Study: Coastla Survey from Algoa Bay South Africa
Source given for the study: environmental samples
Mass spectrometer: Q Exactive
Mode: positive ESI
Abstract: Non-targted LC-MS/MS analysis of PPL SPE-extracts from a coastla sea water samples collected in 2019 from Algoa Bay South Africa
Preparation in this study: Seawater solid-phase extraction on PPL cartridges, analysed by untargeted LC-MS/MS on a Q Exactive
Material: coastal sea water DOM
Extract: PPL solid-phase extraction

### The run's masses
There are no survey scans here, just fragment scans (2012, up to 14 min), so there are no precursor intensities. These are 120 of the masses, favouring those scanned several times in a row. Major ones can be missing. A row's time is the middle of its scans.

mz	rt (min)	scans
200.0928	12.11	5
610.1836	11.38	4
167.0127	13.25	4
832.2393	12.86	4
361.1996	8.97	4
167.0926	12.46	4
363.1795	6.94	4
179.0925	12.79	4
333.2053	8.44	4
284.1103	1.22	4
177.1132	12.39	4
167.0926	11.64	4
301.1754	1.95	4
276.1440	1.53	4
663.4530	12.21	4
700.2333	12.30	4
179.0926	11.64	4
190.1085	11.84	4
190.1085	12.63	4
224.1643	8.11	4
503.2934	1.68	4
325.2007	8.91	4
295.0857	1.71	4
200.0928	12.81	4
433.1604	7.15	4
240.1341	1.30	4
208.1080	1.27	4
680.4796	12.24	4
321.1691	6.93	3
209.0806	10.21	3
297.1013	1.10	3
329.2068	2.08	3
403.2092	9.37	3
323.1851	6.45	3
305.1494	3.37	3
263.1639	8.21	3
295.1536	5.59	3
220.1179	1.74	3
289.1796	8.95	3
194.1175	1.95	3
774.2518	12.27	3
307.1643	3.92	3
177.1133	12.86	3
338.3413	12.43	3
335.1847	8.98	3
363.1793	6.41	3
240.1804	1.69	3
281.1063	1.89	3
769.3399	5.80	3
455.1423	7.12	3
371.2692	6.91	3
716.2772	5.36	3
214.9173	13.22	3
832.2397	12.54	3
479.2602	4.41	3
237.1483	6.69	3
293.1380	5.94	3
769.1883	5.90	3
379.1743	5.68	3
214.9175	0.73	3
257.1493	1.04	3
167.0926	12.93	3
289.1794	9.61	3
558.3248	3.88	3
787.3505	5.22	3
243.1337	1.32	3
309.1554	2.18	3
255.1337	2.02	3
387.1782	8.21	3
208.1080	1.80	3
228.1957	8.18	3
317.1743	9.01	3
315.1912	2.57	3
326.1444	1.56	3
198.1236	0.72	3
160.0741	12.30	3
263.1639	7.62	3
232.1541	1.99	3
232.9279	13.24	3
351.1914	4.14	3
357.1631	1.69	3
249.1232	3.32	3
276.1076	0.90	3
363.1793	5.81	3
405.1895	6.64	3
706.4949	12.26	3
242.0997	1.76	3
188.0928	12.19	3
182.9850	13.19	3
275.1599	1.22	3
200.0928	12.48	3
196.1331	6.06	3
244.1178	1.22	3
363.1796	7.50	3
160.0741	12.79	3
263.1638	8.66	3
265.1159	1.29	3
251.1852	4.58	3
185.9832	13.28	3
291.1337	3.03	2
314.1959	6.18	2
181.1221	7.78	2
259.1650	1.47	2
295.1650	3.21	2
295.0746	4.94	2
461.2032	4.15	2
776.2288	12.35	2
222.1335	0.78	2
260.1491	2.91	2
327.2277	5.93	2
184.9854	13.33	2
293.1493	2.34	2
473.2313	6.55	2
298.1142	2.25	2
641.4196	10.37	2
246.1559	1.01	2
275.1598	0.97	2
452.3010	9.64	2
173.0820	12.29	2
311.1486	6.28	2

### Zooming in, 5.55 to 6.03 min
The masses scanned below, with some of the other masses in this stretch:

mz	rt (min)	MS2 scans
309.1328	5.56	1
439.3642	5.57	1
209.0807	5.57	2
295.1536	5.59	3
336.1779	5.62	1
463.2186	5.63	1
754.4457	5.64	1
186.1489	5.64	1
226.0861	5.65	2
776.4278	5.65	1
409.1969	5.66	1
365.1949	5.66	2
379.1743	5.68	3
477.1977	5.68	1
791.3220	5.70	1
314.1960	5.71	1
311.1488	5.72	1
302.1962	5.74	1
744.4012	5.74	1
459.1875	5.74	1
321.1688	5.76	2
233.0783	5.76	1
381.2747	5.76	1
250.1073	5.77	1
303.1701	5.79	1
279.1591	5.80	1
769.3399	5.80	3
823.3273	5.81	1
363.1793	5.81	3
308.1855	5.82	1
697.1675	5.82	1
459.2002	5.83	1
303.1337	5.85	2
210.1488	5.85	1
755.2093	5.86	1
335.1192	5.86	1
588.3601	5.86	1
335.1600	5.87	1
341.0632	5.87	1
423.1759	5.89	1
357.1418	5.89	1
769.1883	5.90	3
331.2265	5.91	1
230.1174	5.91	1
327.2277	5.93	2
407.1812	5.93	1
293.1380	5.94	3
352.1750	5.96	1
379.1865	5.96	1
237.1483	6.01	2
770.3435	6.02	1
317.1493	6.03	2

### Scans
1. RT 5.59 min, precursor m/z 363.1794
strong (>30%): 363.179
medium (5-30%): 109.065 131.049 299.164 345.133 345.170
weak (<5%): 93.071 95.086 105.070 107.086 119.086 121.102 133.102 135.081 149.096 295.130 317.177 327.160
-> C20H27O6+; most likely C20H26O6 as [M+H]+. No structure assigned. Estimated probability 0.84.
Peak formulas, by exact mass: 93.071 = C7H9+; 95.086 = C7H11+; 105.070 = C8H9+; 107.086 = C8H11+; 109.065 = C7H9O+; 119.086 = C9H11+; 121.102 = C9H13+; 131.049 = C9H7O+; 133.102 = C10H13+; 135.081 = C9H11O+; 149.096 = C10H13O+; 299.164 = C19H23O3+ (CH2O2 + H2O lost); 327.160 = C20H23O4+ (2 H2O lost); 345.170 = C20H25O5+ (H2O lost); 363.179 = C20H27O6+ (precursor)

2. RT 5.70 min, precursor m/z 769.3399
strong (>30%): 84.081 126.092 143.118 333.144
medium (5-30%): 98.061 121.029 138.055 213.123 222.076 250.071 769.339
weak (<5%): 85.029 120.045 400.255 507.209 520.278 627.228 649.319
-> Fragments with one fitting formula: 143.118 C7H15N2O+, 138.055 C7H8NO2+, 126.092 C7H12NO+, 98.061 C5H8NO+, 84.081 C5H10N+. Possible markers: 84.081 (lysine or pipecolate immonium). No confident formula. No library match.

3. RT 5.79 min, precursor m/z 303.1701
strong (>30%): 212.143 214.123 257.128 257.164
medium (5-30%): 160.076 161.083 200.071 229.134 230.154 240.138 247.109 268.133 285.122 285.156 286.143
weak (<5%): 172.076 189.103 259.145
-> The ion is C17H23N2O3+. Estimated probability 0.99.
Peak formulas, by exact mass: 160.076 = C10H10NO+; 172.076 = C11H10NO+; 189.103 = C11H13N2O+; 200.071 = C12H10NO2+; 212.143 = C15H18N+ (C2H5NO3 lost); 214.123 = C14H16NO+ (C3H7NO2 lost); 229.134 = C14H17N2O+ (C3H6O2 lost); 230.154 = C15H20NO+ (C2H3NO2 lost); 240.138 = C16H18NO+ (CH5NO2 lost); 247.109 = C13H15N2O3+ (C4H8 lost); 257.128 = C15H17N2O2+ (C2H6O lost); 259.145 = C15H19N2O2+ (C2H4O lost); 268.133 = C17H18NO2+ (H2O + NH3 lost)

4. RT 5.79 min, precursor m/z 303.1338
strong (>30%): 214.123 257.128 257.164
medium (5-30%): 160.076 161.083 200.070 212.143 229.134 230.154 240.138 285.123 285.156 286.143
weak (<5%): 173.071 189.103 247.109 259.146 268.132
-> C16H19N2O4+; most likely C16H18N2O4 as [M+H]+. No structure assigned. Estimated probability 0.84.
Structure candidates for C16H18N2O4 [M+H]+, most likely first: COc1ccc2[nH]cc(CC(NC(=O)C3CC3)C(=O)O)c2c1 (in silico), p=0.11; C=C(C)C(=O)NC(Cc1c[nH]c2ccc(OC)cc12)C(=O)O (in silico), p=0.03; not listed, p=0.86
Peak formulas, by exact mass: 160.076 = C10H10NO+; 189.103 = C11H13N2O+; 200.070 = C12H10NO2+; 212.143 = C15H18N+ (CHNO4 lost); 214.123 = C14H16NO+ (C2H3NO3 lost); 229.134 = C14H17N2O+ (C2H2O3 lost); 247.109 = C13H15N2O3+ (C3H4O lost); 257.128 = C15H17N2O2+ (CH2O2 lost)

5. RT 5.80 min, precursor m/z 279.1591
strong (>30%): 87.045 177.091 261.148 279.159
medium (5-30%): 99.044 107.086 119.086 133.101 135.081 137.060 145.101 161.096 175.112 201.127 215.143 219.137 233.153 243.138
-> C16H23O4+; most likely C16H22O4 as [M+H]+. No structure assigned. Estimated probability 0.84.
Peak formulas, by exact mass: 87.045 = C4H7O2+; 99.044 = C5H7O2+; 107.086 = C8H11+; 119.086 = C9H11+; 133.101 = C10H13+; 135.081 = C9H11O+; 137.060 = C8H9O2+; 145.101 = C11H13+; 161.096 = C11H13O+; 175.112 = C12H15O+; 177.091 = C11H13O2+; 201.127 = C14H17O+ (C2H6O3 lost); 215.143 = C15H19O+ (CH2O2 + H2O lost); 219.137 = C14H19O2+ (C2H4O2 lost); 243.138 = C16H19O2+ (2 H2O lost); 279.159 = C16H23O4+ (precursor)

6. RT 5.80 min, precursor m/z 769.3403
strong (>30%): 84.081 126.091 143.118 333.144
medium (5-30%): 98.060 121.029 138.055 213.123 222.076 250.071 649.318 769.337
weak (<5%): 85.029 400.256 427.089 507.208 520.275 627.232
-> Fragments with one fitting formula: 143.118 C7H15N2O+, 138.055 C7H8NO2+, 126.091 C7H12NO+, 98.060 C5H8NO+, 84.081 C5H10N+. Possible markers: 84.081 (lysine or pipecolate immonium). No confident formula. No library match.

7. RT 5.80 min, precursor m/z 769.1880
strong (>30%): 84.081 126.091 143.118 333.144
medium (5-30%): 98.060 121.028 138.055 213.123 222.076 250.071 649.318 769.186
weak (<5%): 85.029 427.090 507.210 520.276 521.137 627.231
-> Fragments with one fitting formula: 143.118 C7H15N2O+, 138.055 C7H8NO2+, 126.091 C7H12NO+, 98.060 C5H8NO+, 84.081 C5H10N+. Possible markers: 84.081 (lysine or pipecolate immonium). No confident formula. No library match.

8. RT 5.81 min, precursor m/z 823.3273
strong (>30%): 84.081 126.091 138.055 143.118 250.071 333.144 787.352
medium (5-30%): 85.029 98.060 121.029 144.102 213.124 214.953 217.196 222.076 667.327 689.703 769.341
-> Precursor loses HCl to 787.352. Fragments with one fitting formula: 143.118 C7H15N2O+, 138.055 C7H8NO2+, 126.091 C7H12NO+, 98.060 C5H8NO+, 84.081 C5H10N+. Possible markers: 84.081 (lysine or pipecolate immonium). No confident formula. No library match.

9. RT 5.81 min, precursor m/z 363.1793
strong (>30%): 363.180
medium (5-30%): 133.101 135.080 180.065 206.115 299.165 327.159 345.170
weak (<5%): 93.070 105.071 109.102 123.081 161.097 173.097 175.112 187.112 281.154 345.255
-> C20H27O6+; most likely C20H26O6 as [M+H]+. No structure assigned. Estimated probability 0.89.
Structure candidates for C20H26O6 [M+H]+, most likely first: CC(C)C12OC1C1OC13C1(C)CCC4=C(COC4=O)C1COC3(C)C2O, p=0.19; Nodosin, C=C1C(=O)C23CC1CC(O)C2C12COC(O)C1C(C)(C)CCC2OC3=O, p=0.16; not listed, p=0.65
Peak formulas, by exact mass: 93.070 = C7H9+; 105.071 = C8H9+; 109.102 = C8H13+; 123.081 = C8H11O+; 133.101 = C10H13+; 135.080 = C9H11O+; 161.097 = C11H13O+; 173.097 = C12H13O+; 175.112 = C12H15O+; 187.112 = C13H15O+; 281.154 = C19H21O2+; 299.165 = C19H23O3+ (CH2O2 + H2O lost); 327.159 = C20H23O4+ (2 H2O lost); 345.170 = C20H25O5+ (H2O lost); 363.180 = C20H27O6+ (precursor)

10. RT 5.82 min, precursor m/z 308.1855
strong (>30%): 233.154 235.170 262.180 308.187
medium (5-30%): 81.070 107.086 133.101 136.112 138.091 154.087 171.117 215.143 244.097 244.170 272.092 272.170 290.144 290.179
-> C17H26NO4+; most likely C17H25NO4 as [M+H]+. No structure assigned. Estimated probability 0.75.
Peak formulas, by exact mass: 81.070 = C6H9+; 107.086 = C8H11+; 133.101 = C10H13+; 136.112 = C9H14N+; 138.091 = C8H12NO+; 154.087 = C8H12NO2+; 171.117 = C13H15+; 215.143 = C15H19O+ (C2H7NO3 lost); 233.154 = C15H21O2+ (C2H5NO2 lost); 235.170 = C15H23O2+ (C2H3NO2 lost); 244.170 = C16H22NO+ (CH2O2 + H2O lost); 262.180 = C16H24NO2+ (CH2O2 lost); 308.187 = C17H26NO4+ (precursor)

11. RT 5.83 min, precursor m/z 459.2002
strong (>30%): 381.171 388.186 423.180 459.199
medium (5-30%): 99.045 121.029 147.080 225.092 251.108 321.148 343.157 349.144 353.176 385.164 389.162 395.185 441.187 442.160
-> Precursor loses 2 H2O to 423.180, CH2O2 + H2O to 395.185. Fragments with one fitting formula: 99.045 C5H7O2+. No confident formula. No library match.

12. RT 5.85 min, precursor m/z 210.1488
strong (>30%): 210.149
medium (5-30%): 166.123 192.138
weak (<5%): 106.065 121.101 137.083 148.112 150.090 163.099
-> C12H20NO2+; most likely C12H19NO2 as [M+H]+. No structure assigned. Estimated probability 0.99.
Peak formulas, by exact mass: 166.123 = C10H16NO+ (C2H4O lost); 192.138 = C12H18NO+ (H2O lost); 210.149 = C12H20NO2+ (precursor)

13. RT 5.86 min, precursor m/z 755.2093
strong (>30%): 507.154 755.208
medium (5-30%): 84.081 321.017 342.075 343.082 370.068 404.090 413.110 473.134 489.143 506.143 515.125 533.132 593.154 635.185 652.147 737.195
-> Fragments with one fitting formula: 84.081 C5H10N+. Possible markers: 84.081 (lysine or pipecolate immonium). No confident formula. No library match.

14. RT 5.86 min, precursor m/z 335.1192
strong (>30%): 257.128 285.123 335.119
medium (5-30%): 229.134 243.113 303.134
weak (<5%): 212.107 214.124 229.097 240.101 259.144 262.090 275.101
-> Reads as metal adduct ion. Estimated probability 0.51.

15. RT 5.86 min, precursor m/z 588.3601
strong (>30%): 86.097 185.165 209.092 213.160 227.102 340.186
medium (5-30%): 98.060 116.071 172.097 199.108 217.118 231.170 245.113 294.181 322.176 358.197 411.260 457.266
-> Fragments with one fitting formula: 172.097 C8H14NO3+, 116.071 C5H10NO2+, 98.060 C5H8NO+, 86.097 C5H12N+. Possible markers: 86.097 (leucine or isoleucine immonium). No confident formula. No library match.

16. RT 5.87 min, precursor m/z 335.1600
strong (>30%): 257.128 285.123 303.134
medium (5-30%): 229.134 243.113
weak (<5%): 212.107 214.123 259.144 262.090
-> C17H23N2O5+; most likely C17H22N2O5 as [M+H]+. No structure assigned. Estimated probability 0.93.
Peak formulas, by exact mass: 229.134 = C14H17N2O+; 243.113 = C14H15N2O2+ (C3H8O3 lost); 257.128 = C15H17N2O2+ (C2H6O3 lost); 259.144 = C15H19N2O2+ (C2H4O3 lost); 285.123 = C16H17N2O3+; 303.134 = C16H19N2O4+ (CH4O lost)

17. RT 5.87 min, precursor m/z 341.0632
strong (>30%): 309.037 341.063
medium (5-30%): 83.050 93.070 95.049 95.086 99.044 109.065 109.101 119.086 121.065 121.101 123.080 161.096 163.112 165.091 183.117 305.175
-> Tentative composition C16H14NaO7+. Estimated probability 0.82.
Peak formulas, by exact mass: 83.050 = C5H7O+; 93.070 = C7H9+; 95.049 = C6H7O+; 99.044 = C5H7O2+; 109.065 = C7H9O+; 119.086 = C9H11+; 121.065 = C8H9O+; 123.080 = C8H11O+; 309.037 = C15H10NaO6+ (CH4O lost); 341.063 = C16H14NaO7+ (precursor)

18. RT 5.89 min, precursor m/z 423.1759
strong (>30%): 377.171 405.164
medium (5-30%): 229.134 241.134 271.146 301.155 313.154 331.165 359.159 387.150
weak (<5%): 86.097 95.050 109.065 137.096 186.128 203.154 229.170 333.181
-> Tentative composition C20H27N2O8+. Estimated probability 0.88.
Peak formulas, by exact mass: 229.134 = C14H17N2O+; 241.134 = C15H17N2O+; 301.155 = C17H21N2O3+; 313.154 = C18H21N2O3+; 359.159 = C16H25NO8+•; 377.171 = C19H25N2O6+ (CH2O2 lost)

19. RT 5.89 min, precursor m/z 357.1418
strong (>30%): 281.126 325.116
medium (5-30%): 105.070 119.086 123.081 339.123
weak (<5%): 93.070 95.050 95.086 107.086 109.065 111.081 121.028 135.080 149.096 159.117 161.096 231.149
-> Elutes with scan 16, and together they fit one molecule, C17H22N2O5, as [M+H]+ there and [M+Na]+ here. That would make the ion C17H22N2NaO5+.
Peak formulas, by exact mass: 93.070 = C7H9+; 95.050 = C6H7O+; 95.086 = C7H11+; 105.070 = C8H9+; 109.065 = C7H9O+; 111.081 = C7H11O+; 119.086 = C9H11+; 121.028 = C7H5O2+; 123.081 = C8H11O+; 135.080 = C9H11O+; 149.096 = C10H13O+; 159.117 = C12H15+; 161.096 = C11H13O+; 231.149 = C14H19N2O+; 281.126 = C15H18N2NaO2+ (C2H4O3 lost); 325.116 = C16H18N2NaO4+ (CH4O lost)

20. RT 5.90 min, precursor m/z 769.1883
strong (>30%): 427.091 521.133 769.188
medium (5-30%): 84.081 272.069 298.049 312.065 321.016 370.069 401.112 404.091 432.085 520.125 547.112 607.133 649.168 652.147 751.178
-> Fragments with one fitting formula: 84.081 C5H10N+. Possible markers: 84.081 (lysine or pipecolate immonium). No confident formula. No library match.

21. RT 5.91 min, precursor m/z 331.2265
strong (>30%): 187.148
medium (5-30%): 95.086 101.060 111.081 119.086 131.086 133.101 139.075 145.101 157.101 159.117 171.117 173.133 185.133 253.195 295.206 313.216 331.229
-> The ion is C21H31O3+. Estimated probability 1.00.
Peak formulas, by exact mass: 95.086 = C7H11+; 101.060 = C5H9O2+; 111.081 = C7H11O+; 119.086 = C9H11+; 131.086 = C10H11+; 133.101 = C10H13+; 139.075 = C8H11O2+; 145.101 = C11H13+; 157.101 = C12H13+; 159.117 = C12H15+; 171.117 = C13H15+; 173.133 = C13H17+; 185.133 = C14H17+; 187.148 = C14H19+; 253.195 = C19H25+ (C2H6O3 lost); 295.206 = C21H27O+ (2 H2O lost); 331.229 = C21H31O3+ (precursor)

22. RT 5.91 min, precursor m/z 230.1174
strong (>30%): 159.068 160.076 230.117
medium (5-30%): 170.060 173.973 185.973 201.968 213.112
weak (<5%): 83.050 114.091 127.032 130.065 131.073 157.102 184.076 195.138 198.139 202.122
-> The ion is C14H16NO2+. Estimated probability 1.00.
Peak formulas, by exact mass: 157.102 = C12H13+ (C2H3NO2 lost); 159.068 = C10H9NO+•; 160.076 = C10H10NO+ (C4H6O lost); 170.060 = C11H8NO+ (C3H8O lost); 230.117 = C14H16NO2+ (precursor)

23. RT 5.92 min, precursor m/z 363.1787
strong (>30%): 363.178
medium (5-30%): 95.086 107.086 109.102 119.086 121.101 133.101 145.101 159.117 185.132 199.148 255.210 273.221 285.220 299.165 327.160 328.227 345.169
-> Precursor loses H2O to 345.169, 2 H2O to 327.160, CH2O2 + H2O to 299.165. Fragments with one fitting formula: 159.117 C12H15+, 145.101 C11H13+, 133.101 C10H13+, 121.101 C9H13+, 119.086 C9H11+, 109.102 C8H13+, 107.086 C8H11+, 95.086 C7H11+. No confident formula. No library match.

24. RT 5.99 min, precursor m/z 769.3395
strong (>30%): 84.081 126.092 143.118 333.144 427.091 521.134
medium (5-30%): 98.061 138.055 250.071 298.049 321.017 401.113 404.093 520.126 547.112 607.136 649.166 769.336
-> Fragments with one fitting formula: 143.118 C7H15N2O+, 138.055 C7H8NO2+, 126.092 C7H12NO+, 98.061 C5H8NO+, 84.081 C5H10N+. Possible markers: 84.081 (lysine or pipecolate immonium). No confident formula. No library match.

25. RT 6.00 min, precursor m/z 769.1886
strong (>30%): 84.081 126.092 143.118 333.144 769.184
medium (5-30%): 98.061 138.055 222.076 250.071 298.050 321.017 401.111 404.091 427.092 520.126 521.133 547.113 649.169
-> Fragments with one fitting formula: 143.118 C7H15N2O+, 138.055 C7H8NO2+, 126.092 C7H12NO+, 98.061 C5H8NO+, 84.081 C5H10N+. Possible markers: 84.081 (lysine or pipecolate immonium). No confident formula. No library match.

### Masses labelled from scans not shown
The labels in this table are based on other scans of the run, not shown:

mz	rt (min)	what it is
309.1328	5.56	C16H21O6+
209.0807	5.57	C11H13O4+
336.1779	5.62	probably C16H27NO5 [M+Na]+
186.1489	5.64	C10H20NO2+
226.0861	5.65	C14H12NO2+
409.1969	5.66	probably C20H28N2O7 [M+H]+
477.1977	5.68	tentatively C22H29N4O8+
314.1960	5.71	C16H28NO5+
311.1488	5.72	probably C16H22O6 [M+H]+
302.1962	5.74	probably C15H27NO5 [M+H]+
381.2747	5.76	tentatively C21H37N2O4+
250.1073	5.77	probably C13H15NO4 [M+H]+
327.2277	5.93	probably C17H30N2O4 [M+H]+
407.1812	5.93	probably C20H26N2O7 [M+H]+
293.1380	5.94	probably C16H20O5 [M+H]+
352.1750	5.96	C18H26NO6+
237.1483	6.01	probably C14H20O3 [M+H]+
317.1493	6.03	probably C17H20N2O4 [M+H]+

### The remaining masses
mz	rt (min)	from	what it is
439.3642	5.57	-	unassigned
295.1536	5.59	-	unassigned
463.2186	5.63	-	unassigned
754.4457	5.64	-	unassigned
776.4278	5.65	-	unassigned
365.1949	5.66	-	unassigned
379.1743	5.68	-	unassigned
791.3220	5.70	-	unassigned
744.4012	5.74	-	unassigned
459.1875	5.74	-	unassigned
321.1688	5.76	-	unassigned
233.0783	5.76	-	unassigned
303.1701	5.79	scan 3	C17H23N2O3+
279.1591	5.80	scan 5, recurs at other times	probably C16H22O4 [M+H]+ (perhaps background, or a peak's tail)
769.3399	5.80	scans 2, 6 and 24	unassigned
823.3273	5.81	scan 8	unassigned
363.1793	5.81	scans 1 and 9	probably C20H26O6 [M+H]+
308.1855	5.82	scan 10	probably C17H25NO4 [M+H]+
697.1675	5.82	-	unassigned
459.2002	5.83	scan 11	unassigned
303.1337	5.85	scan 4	probably C16H18N2O4 [M+H]+
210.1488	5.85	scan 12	probably C12H19NO2 [M+H]+
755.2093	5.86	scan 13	unassigned
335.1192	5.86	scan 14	probably a metal adduct ion
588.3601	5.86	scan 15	unassigned
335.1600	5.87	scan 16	probably C17H22N2O5 [M+H]+
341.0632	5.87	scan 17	tentatively C16H14NaO7+
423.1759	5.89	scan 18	tentatively C20H27N2O8+
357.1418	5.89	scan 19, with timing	probably [M+Na]+ of the molecule that gives 335.1600 (C17H22N2O5)
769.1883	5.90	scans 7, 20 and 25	unassigned
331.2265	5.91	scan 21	C21H31O3+
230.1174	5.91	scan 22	C14H16NO2+
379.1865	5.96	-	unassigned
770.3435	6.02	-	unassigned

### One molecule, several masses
- At 5.87 min, 2 masses probably come from one molecule, C17H22N2O5: 335.1600 [M+H]+ and 357.1418 [M+Na]+.